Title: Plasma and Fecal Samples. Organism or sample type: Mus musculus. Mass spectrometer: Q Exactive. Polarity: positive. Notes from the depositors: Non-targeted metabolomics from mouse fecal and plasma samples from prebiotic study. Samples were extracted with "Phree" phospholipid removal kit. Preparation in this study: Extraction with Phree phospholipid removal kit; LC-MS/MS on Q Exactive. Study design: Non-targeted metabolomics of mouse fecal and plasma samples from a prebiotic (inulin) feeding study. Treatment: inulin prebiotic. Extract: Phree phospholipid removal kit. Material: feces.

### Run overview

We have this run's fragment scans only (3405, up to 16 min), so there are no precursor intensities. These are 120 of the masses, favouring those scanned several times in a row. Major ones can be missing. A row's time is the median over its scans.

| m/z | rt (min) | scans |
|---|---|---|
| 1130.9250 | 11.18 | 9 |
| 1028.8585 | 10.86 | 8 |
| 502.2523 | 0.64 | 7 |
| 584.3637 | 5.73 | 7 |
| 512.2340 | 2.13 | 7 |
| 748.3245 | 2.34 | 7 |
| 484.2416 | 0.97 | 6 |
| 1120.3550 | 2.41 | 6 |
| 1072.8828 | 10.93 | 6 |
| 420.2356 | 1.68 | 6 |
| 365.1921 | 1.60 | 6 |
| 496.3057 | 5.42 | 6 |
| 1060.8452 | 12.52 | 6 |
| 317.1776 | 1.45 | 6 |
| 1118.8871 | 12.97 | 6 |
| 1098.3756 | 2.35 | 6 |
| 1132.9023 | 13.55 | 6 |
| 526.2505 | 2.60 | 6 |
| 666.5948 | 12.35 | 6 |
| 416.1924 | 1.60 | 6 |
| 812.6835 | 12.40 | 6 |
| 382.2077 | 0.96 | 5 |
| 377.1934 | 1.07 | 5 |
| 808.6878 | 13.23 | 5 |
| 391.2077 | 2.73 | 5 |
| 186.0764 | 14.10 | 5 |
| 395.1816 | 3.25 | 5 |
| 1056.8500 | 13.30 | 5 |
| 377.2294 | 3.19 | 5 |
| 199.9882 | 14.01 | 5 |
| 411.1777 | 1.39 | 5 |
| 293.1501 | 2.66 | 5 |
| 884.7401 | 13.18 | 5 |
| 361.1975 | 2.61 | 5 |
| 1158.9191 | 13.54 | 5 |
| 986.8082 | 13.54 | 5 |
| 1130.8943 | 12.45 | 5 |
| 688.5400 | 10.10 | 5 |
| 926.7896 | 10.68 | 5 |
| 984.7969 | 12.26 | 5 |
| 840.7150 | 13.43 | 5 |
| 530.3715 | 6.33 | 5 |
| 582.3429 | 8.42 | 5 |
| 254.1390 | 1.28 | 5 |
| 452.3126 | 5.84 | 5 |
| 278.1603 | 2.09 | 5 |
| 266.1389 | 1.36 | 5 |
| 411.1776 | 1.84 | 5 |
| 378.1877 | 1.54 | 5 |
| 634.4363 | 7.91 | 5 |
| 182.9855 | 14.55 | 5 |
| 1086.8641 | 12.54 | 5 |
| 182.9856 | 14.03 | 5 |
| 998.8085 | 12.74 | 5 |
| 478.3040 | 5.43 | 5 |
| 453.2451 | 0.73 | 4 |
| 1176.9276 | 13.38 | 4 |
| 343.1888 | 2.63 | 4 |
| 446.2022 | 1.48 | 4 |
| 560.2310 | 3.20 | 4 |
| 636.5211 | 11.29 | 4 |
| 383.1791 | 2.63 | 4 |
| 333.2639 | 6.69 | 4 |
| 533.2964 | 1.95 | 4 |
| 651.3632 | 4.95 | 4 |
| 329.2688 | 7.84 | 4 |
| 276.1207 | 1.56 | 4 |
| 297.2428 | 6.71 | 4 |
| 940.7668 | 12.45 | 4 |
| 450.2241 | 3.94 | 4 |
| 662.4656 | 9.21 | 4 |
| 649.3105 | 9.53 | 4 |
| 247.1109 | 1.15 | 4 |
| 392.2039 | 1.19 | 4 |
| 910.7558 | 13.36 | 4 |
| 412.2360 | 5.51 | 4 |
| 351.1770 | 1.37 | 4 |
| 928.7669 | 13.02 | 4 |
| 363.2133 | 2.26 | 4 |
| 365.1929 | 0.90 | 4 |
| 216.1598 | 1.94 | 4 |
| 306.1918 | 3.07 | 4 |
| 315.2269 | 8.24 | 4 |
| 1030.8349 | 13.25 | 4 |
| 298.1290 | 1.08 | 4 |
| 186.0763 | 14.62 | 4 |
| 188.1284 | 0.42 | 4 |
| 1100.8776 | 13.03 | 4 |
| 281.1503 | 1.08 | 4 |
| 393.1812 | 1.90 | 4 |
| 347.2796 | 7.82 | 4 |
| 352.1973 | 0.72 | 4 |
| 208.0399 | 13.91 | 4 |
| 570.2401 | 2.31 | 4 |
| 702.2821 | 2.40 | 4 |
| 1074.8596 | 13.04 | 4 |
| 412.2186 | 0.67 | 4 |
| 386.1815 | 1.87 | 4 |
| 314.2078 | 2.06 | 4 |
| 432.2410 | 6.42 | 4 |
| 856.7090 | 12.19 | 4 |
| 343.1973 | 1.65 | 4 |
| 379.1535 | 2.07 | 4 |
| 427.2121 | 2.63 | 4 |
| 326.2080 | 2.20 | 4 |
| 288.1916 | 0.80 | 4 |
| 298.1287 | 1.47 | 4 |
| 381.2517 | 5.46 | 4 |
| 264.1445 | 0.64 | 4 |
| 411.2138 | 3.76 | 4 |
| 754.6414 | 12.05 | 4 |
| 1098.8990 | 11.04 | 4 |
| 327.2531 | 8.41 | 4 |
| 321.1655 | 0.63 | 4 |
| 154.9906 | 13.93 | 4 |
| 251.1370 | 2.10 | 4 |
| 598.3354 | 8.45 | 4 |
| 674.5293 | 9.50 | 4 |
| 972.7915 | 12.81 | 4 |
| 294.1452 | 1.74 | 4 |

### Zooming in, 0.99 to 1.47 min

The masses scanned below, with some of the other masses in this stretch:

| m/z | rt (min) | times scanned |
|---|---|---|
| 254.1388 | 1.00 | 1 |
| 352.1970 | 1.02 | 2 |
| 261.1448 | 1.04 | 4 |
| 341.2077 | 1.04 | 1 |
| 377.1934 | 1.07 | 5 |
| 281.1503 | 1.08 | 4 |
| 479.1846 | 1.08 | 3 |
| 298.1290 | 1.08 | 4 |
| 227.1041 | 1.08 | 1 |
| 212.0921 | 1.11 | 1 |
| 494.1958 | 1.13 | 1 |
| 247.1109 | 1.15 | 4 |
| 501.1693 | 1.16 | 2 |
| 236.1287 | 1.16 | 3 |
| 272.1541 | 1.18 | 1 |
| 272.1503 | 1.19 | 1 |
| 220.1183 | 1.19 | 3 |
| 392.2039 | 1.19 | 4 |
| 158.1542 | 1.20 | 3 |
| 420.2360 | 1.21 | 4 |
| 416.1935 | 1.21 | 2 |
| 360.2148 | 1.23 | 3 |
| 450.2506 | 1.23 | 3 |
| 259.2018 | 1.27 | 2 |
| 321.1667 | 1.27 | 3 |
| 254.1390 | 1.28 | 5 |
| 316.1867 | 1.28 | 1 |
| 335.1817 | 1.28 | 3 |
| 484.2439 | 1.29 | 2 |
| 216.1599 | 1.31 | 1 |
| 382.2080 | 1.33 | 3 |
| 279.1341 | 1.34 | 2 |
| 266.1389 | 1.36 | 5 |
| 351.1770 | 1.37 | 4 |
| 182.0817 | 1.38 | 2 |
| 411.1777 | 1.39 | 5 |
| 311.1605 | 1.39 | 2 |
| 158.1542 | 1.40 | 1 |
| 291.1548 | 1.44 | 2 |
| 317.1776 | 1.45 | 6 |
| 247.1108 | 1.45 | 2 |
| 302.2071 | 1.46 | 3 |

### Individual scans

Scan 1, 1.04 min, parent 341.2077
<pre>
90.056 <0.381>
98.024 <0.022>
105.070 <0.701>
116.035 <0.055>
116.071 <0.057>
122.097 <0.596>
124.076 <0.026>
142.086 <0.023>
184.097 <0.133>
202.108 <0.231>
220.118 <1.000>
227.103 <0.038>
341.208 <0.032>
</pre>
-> Tentative composition C17H29N2O5+. The call may need more than this one scan.
Assigned peaks: 341.208 C17H29N2O5+ (precursor); 220.118 C9H18NO5+; 202.108 C9H16NO4+; 184.097 C9H14NO3+; 122.097 C8H12N+; 116.071 C5H10NO2+; 116.035 C4H6NO3+; 105.070 C8H9+; 90.056 C3H8NO2+

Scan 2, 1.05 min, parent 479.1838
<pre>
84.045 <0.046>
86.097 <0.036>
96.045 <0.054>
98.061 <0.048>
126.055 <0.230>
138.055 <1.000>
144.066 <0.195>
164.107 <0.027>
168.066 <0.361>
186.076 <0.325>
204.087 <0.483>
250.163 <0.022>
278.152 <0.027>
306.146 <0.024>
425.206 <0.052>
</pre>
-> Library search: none. Formula: undetermined. Fragments with one fitting formula: 144.066 C6H10NO3+, 138.055 C7H8NO2+, 126.055 C6H8NO2+, 96.045 C5H6NO+.

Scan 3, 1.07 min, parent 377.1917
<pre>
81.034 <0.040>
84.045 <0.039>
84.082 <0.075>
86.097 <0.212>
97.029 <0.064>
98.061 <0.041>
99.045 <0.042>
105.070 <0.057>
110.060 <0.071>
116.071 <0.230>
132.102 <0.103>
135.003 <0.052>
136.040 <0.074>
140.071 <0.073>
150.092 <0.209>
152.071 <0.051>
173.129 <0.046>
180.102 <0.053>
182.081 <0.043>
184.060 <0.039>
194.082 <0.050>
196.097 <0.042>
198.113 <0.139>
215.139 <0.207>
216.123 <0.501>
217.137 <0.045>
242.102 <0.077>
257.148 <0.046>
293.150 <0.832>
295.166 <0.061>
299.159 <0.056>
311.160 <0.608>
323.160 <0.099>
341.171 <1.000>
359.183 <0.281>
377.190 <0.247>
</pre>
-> Likely formula C16H28N2O8 ([M+H]+, ion C16H29N2O8+).
Assigned peaks: 377.190 C16H29N2O8+ (precursor); 359.183 C16H27N2O7+; 341.171 C16H25N2O6+; 323.160 C16H23N2O5+; 311.160 C15H23N2O5+; 299.159 C14H23N2O5+; 295.166 C15H23N2O4+; 293.150 C15H21N2O4+; 242.102 C11H16NO5+; 216.123 C10H18NO4+; 215.139 C10H19N2O3+; 198.113 C10H16NO3+; 196.097 C10H14NO3+; 194.082 C10H12NO3+; 182.081 C9H12NO3+; 180.102 C10H14NO2+; 173.129 C8H17N2O2+; 152.071 C8H10NO2+; 150.092 C9H12NO+; 140.071 C7H10NO2+; 136.040 C7H6NO2+; 132.102 C6H14NO2+; 116.071 C5H10NO2+; 110.060 C6H8NO+; 105.070 C8H9+; 99.045 C5H7O2+; 98.061 C5H8NO+; 97.029 C5H5O2+; 86.097 C5H12N+; 84.082 C5H10N+
Ranked candidates for C16H28N2O8 [M+H]+: CC(C)C(NCC(=O)C(O)C(O)C(O)CO)C(=O)N1CCCC1C(=O)O (in silico), p=0.09; CC(C)C(NCC1(O)OC(CO)C(O)C1O)C(=O)N1CCCC1C(=O)O (in silico), p=0.05; something else, p=0.86

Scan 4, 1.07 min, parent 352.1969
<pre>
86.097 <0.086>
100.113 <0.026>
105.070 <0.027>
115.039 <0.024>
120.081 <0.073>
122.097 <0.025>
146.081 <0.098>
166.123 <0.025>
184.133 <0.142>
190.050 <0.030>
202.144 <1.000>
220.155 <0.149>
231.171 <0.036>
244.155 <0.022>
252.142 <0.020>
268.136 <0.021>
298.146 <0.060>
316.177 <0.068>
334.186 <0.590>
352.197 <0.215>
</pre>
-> Likely formula C15H29NO8 ([M+H]+, ion C15H30NO8+).
Assigned peaks: 352.197 C15H30NO8+ (precursor); 334.186 C15H28NO7+; 316.177 C15H26NO6+; 220.155 C10H22NO4+; 202.144 C10H20NO3+; 184.133 C10H18NO2+; 146.081 C6H12NO3+; 120.081 C8H10N+; 86.097 C5H12N+

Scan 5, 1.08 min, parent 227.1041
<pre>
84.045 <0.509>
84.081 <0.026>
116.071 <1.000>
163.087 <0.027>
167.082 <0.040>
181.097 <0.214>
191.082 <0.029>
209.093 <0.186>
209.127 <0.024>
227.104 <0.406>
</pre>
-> Likely formula C10H14N2O4 ([M+H]+, ion C10H15N2O4+). Class: Carboxylic acids and derivatives.
Assigned peaks: 227.104 C10H15N2O4+ (precursor); 209.093 C10H13N2O3+; 181.097 C9H13N2O2+; 167.082 C8H11N2O2+; 116.071 C5H10NO2+; 84.045 C4H6NO+
Ranked candidates for C10H14N2O4 [M+H]+: PyroGlu-Pro, O=C1CCC(C(=O)N2CCCC2C(=O)O)N1, p=0.30; CC1=NC(C(=O)N2CCCC2C(=O)O)CO1, p=0.05; Cyclo(Pro-Glu), O=C(O)CCC1NC(=O)C2CCCN2C1=O, p=0.03; something else, p=0.62

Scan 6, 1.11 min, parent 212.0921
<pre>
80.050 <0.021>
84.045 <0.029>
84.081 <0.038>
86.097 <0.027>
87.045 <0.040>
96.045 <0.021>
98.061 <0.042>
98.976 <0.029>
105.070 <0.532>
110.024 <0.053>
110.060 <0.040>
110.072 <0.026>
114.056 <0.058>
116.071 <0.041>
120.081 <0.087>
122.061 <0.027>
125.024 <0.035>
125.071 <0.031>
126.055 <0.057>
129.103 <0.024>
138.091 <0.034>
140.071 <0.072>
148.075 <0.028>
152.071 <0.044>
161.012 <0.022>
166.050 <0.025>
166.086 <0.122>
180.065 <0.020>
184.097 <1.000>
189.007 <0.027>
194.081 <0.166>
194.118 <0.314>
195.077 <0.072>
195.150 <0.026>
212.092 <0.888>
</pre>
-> Likely formula C10H13NO4 ([M+H]+, ion C10H14NO4+).
Assigned peaks: 212.092 C10H14NO4+ (precursor); 194.081 C10H12NO3+; 184.097 C9H14NO3+; 166.086 C9H12NO2+; 152.071 C8H10NO2+; 140.071 C7H10NO2+; 126.055 C6H8NO2+; 120.081 C8H10N+; 116.071 C5H10NO2+; 114.056 C5H8NO2+; 110.060 C6H8NO+; 110.024 C5H4NO2+; 105.070 C8H9+; 98.061 C5H8NO+; 87.045 C4H7O2+

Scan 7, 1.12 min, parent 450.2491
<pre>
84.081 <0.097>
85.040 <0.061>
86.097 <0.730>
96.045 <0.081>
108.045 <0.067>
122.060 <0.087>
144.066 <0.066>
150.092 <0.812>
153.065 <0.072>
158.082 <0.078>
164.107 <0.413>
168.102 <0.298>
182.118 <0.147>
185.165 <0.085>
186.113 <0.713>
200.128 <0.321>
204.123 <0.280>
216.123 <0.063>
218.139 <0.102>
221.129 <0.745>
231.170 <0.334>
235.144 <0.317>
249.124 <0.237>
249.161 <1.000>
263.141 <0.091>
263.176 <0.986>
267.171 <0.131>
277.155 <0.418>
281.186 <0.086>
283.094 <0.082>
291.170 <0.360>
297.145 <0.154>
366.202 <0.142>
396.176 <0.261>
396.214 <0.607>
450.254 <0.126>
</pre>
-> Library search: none. Formula: undetermined. Fragments with one fitting formula: 158.082 C7H12NO3+, 144.066 C6H10NO3+, 122.060 C7H8NO+, 108.045 C6H6NO+, 96.045 C5H6NO+, 86.097 C5H12N+, 85.040 C3H5N2O+, 84.081 C5H10N+. Commonly read as 86.097 (leucine or isoleucine immonium), though other structures fit.

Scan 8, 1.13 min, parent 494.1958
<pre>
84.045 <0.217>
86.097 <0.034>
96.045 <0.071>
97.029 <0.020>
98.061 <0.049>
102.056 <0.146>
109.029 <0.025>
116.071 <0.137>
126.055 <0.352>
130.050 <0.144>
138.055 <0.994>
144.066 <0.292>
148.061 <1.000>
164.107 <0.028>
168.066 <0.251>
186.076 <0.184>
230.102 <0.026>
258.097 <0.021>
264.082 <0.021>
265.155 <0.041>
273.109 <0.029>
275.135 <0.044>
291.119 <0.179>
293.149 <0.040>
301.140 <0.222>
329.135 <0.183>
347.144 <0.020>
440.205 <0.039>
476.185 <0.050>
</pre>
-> Tentatively CC(=O)NC1C(O)OC(CO)C(O)C1OC(C)C(=O)NC(C)C(=O)NC(CCC(=O)O)C(=O)O or a related isomer (C19H31N3O12, [M+H]+).
Assigned peaks: 329.135 C14H21N2O7+; 301.140 C13H21N2O6+; 293.149 C15H21N2O4+; 291.119 C11H19N2O7+; 265.155 C14H21N2O3+; 186.076 C8H12NO4+; 168.066 C8H10NO3+; 148.061 C5H10NO4+; 144.066 C6H10NO3+; 138.055 C7H8NO2+; 130.050 C5H8NO3+; 126.055 C6H8NO2+; 116.071 C5H10NO2+; 102.056 C4H8NO2+; 98.061 C5H8NO+; 96.045 C5H6NO+; 84.045 C4H6NO+

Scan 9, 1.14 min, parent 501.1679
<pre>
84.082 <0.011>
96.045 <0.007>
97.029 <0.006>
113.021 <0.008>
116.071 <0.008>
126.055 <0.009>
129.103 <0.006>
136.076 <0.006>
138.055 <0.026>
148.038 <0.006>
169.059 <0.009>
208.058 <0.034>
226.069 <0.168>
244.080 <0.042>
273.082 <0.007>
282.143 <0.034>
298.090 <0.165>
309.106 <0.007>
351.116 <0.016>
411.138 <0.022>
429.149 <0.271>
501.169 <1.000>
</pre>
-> Likely (NAG)(anNAM)-None, CC(=O)NC1C(OC2C3COC(O3)C(NC(C)=O)C2OC(C)C(=O)O)OC(CO)C(O)C1O (C19H30N2O12, [M+Na]+).
Assigned peaks: 501.169 C19H30N2NaO12+ (precursor); 429.149 C16H26N2NaO10+; 411.138 C16H24N2NaO9+; 351.116 C14H20N2NaO7+; 298.090 C11H17NNaO7+; 244.080 C8H15NNaO6+; 226.069 C8H13NNaO5+; 208.058 C8H11NNaO4+; 138.055 C7H8NO2+; 84.082 C5H10N+
Ranked candidates for C19H30N2O12 [M+Na]+: (NAG)(anNAM)-None, CC(=O)NC1C(OC2C3COC(O3)C(NC(C)=O)C2OC(C)C(=O)O)OC(CO)C(O)C1O, p=0.77; something else, p=0.23

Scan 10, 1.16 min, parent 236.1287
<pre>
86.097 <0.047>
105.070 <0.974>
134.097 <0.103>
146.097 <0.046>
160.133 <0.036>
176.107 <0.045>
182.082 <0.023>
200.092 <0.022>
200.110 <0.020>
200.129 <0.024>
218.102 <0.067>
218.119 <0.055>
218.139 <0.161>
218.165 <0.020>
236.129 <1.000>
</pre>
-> The ion is C13H18NO3+.
Assigned peaks: 236.129 C13H18NO3+ (precursor); 218.119 C13H16NO2+; 176.107 C11H14NO+; 146.097 C10H12N+; 134.097 C9H12N+; 105.070 C8H9+; 86.097 C5H12N+

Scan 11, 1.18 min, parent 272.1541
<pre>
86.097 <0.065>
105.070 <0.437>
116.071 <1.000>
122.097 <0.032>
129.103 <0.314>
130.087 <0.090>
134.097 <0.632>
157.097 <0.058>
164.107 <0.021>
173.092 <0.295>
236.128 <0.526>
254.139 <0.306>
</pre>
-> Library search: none. Formula: undetermined. Fragments with one fitting formula: 134.097 C9H12N+, 129.103 C6H13N2O+, 105.070 C8H9+, 86.097 C5H12N+.

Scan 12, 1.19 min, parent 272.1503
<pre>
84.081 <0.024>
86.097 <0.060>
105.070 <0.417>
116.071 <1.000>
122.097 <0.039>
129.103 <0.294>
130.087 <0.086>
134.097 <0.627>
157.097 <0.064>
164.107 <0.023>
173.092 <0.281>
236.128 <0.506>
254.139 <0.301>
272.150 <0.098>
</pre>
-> Tentative composition C13H22NO5+.
Assigned peaks: 272.150 C13H22NO5+ (precursor); 254.139 C13H20NO4+; 236.128 C13H18NO3+; 134.097 C9H12N+; 130.087 C6H12NO2+; 116.071 C5H10NO2+; 105.070 C8H9+; 86.097 C5H12N+

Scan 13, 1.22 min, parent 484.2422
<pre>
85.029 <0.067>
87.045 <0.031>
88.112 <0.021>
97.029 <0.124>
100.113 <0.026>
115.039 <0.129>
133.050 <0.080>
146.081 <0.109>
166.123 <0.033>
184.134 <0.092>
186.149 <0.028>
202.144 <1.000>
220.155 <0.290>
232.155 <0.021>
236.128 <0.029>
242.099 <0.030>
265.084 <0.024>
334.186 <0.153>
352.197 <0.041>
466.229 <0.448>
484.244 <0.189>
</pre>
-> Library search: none. Formula: undetermined. Fragments with one fitting formula: 146.081 C6H12NO3+, 115.039 C5H7O3+, 97.029 C5H5O2+, 85.029 C4H5O2+.

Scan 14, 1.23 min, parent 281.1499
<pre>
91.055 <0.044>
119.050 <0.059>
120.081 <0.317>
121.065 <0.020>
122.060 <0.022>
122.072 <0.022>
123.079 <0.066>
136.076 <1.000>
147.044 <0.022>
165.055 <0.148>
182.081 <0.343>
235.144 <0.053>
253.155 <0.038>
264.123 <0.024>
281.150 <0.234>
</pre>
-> The ion is C14H21N2O4+.
Assigned peaks: 281.150 C14H21N2O4+ (precursor); 235.144 C13H19N2O2+; 182.081 C9H12NO3+; 165.055 C9H9O3+; 136.076 C8H10NO+; 120.081 C8H10N+; 119.050 C8H7O+; 91.055 C7H7+

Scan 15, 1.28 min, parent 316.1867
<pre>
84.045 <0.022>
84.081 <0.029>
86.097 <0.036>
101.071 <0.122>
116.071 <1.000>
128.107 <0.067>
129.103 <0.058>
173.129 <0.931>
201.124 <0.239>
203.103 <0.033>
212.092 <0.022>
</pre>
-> Likely formula C14H25N3O5 ([M+H]+, ion C14H26N3O5+).
Assigned peaks: 201.124 C9H17N2O3+; 173.129 C8H17N2O2+; 129.103 C6H13N2O+; 128.107 C7H14NO+; 116.071 C5H10NO2+; 101.071 C4H9N2O+
Ranked candidates for C14H25N3O5 [M+H]+: Thr-Val-Pro, CC(C)C(NC(=O)C(N)C(C)O)C(=O)N1CCCC1C(=O)O, p=0.29; Val-Thr-Pro, CC(C)C(N)C(=O)NC(C(=O)N1CCCC1C(=O)O)C(C)O, p=0.05; Leu-Ser-Pro, CC(C)CC(N)C(=O)NC(CO)C(=O)N1CCCC1C(=O)O, p=0.04; Ser-Leu-Pro, CC(C)CC(NC(=O)C(N)CO)C(=O)N1CCCC1C(=O)O, p=0.04; something else, p=0.58

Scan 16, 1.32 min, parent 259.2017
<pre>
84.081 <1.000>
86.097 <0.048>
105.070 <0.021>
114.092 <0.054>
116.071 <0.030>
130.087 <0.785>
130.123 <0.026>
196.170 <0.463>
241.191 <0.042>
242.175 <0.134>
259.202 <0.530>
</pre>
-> Likely formula C13H26N2O3 ([M+H]+, ion C13H27N2O3+). Class: Carboxylic acids and derivatives.
Assigned peaks: 259.202 C13H27N2O3+ (precursor); 242.175 C13H24NO3+; 241.191 C13H25N2O2+; 196.170 C12H22NO+; 130.087 C6H12NO2+; 114.092 C6H12NO+; 86.097 C5H12N+; 84.081 C5H10N+

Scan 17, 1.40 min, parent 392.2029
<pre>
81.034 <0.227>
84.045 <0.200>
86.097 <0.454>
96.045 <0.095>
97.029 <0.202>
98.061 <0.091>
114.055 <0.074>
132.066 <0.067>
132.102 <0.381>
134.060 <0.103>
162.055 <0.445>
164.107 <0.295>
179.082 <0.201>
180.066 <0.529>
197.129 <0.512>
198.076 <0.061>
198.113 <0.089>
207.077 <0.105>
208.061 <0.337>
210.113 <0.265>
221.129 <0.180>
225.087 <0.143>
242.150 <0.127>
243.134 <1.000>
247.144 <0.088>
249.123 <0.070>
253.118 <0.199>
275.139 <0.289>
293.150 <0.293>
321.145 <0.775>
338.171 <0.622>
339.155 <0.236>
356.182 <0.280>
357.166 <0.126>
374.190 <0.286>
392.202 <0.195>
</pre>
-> The ion is C16H30N3O8+. Another ion of the same compound would help confirm this.
Assigned peaks: 392.202 C16H30N3O8+ (precursor); 357.166 C16H25N2O7+; 356.182 C16H26N3O6+; 339.155 C16H23N2O6+; 338.171 C16H24N3O5+; 321.145 C16H21N2O5+; 293.150 C15H21N2O4+; 275.139 C15H19N2O3+; 249.123 C13H17N2O3+; 247.144 C14H19N2O2+; 243.134 C11H19N2O4+; 242.150 C11H20N3O3+; 210.113 C11H16NO3+; 208.061 C10H10NO4+; 207.077 C10H11N2O3+; 198.113 C10H16NO3+; 198.076 C9H12NO4+; 197.129 C10H17N2O2+; 180.066 C9H10NO3+; 179.082 C9H11N2O2+; 164.107 C10H14NO+; 162.055 C9H8NO2+; 134.060 C8H8NO+; 132.102 C6H14NO2+; 132.066 C5H10NO3+; 114.055 C5H8NO2+; 98.061 C5H8NO+; 97.029 C5H5O2+; 96.045 C5H6NO+; 86.097 C5H12N+; 84.045 C4H6NO+; 81.034 C5H5O+

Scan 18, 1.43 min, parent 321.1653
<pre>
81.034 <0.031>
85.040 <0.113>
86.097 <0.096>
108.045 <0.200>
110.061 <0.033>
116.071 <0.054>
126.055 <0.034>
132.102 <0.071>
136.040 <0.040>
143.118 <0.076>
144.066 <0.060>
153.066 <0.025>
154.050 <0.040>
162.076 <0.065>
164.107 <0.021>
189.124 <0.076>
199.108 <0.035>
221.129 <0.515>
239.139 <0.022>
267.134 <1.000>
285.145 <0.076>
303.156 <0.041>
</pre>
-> Likely formula C13H24N2O7 ([M+H]+, ion C13H25N2O7+).
Assigned peaks: 303.156 C13H23N2O6+; 285.145 C13H21N2O5+; 267.134 C13H19N2O4+; 221.129 C12H17N2O2+; 189.124 C8H17N2O3+; 162.076 C6H12NO4+; 144.066 C6H10NO3+; 143.118 C7H15N2O+; 136.040 C7H6NO2+; 132.102 C6H14NO2+; 116.071 C5H10NO2+; 108.045 C6H6NO+; 86.097 C5H12N+; 85.040 C3H5N2O+

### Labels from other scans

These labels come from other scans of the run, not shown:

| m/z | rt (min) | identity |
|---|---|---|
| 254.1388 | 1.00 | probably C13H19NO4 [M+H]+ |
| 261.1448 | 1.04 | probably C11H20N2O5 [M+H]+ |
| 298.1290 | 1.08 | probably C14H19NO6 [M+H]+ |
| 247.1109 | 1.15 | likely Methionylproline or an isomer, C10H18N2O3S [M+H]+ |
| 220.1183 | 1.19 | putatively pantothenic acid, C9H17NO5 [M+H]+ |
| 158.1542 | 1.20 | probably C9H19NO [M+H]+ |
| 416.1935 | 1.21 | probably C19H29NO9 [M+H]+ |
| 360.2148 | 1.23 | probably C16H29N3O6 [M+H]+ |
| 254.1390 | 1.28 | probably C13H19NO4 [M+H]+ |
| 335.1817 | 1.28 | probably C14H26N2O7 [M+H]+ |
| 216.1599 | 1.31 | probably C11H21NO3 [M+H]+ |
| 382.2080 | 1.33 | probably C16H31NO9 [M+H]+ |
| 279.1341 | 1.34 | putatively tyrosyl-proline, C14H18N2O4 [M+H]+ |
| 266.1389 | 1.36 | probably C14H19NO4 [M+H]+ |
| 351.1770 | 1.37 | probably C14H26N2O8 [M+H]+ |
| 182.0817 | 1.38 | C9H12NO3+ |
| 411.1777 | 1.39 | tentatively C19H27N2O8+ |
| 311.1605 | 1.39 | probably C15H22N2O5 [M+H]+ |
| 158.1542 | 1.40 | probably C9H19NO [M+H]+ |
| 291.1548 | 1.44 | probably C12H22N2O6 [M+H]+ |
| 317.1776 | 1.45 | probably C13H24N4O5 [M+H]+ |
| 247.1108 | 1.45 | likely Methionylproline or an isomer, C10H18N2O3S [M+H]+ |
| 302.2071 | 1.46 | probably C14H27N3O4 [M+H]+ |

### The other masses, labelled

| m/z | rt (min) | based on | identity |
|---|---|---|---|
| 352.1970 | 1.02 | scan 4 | probably C15H29NO8 [M+H]+ |
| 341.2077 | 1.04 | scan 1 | tentatively C17H29N2O5+ |
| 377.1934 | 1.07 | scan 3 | probably C16H28N2O8 [M+H]+ |
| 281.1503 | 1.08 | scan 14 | C14H21N2O4+ |
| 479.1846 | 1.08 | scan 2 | unassigned |
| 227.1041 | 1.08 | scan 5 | probably C10H14N2O4 [M+H]+ |
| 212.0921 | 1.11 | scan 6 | probably C10H13NO4 [M+H]+ |
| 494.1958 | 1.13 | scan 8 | tentatively CC(=O)NC1C(O)OC(CO)C(O)C1OC(C)C(=O)NC(C)C(=O)NC(CCC(=O)O)C(=O)O or an isomer, C19H31N3O12 [M+H]+ |
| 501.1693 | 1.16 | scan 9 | likely (NAG)(anNAM)-None, C19H30N2O12 [M+Na]+ |
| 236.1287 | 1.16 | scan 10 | C13H18NO3+ |
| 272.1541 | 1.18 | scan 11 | unassigned |
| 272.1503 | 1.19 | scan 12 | tentatively C13H22NO5+ |
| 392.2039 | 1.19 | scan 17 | probably C16H30N3O8+ |
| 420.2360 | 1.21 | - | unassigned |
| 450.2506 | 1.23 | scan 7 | unassigned |
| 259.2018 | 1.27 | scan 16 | probably C13H26N2O3 [M+H]+ |
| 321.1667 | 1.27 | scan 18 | probably C13H24N2O7 [M+H]+ |
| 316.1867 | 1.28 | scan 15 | probably C14H25N3O5 [M+H]+ |
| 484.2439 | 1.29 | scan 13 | unassigned |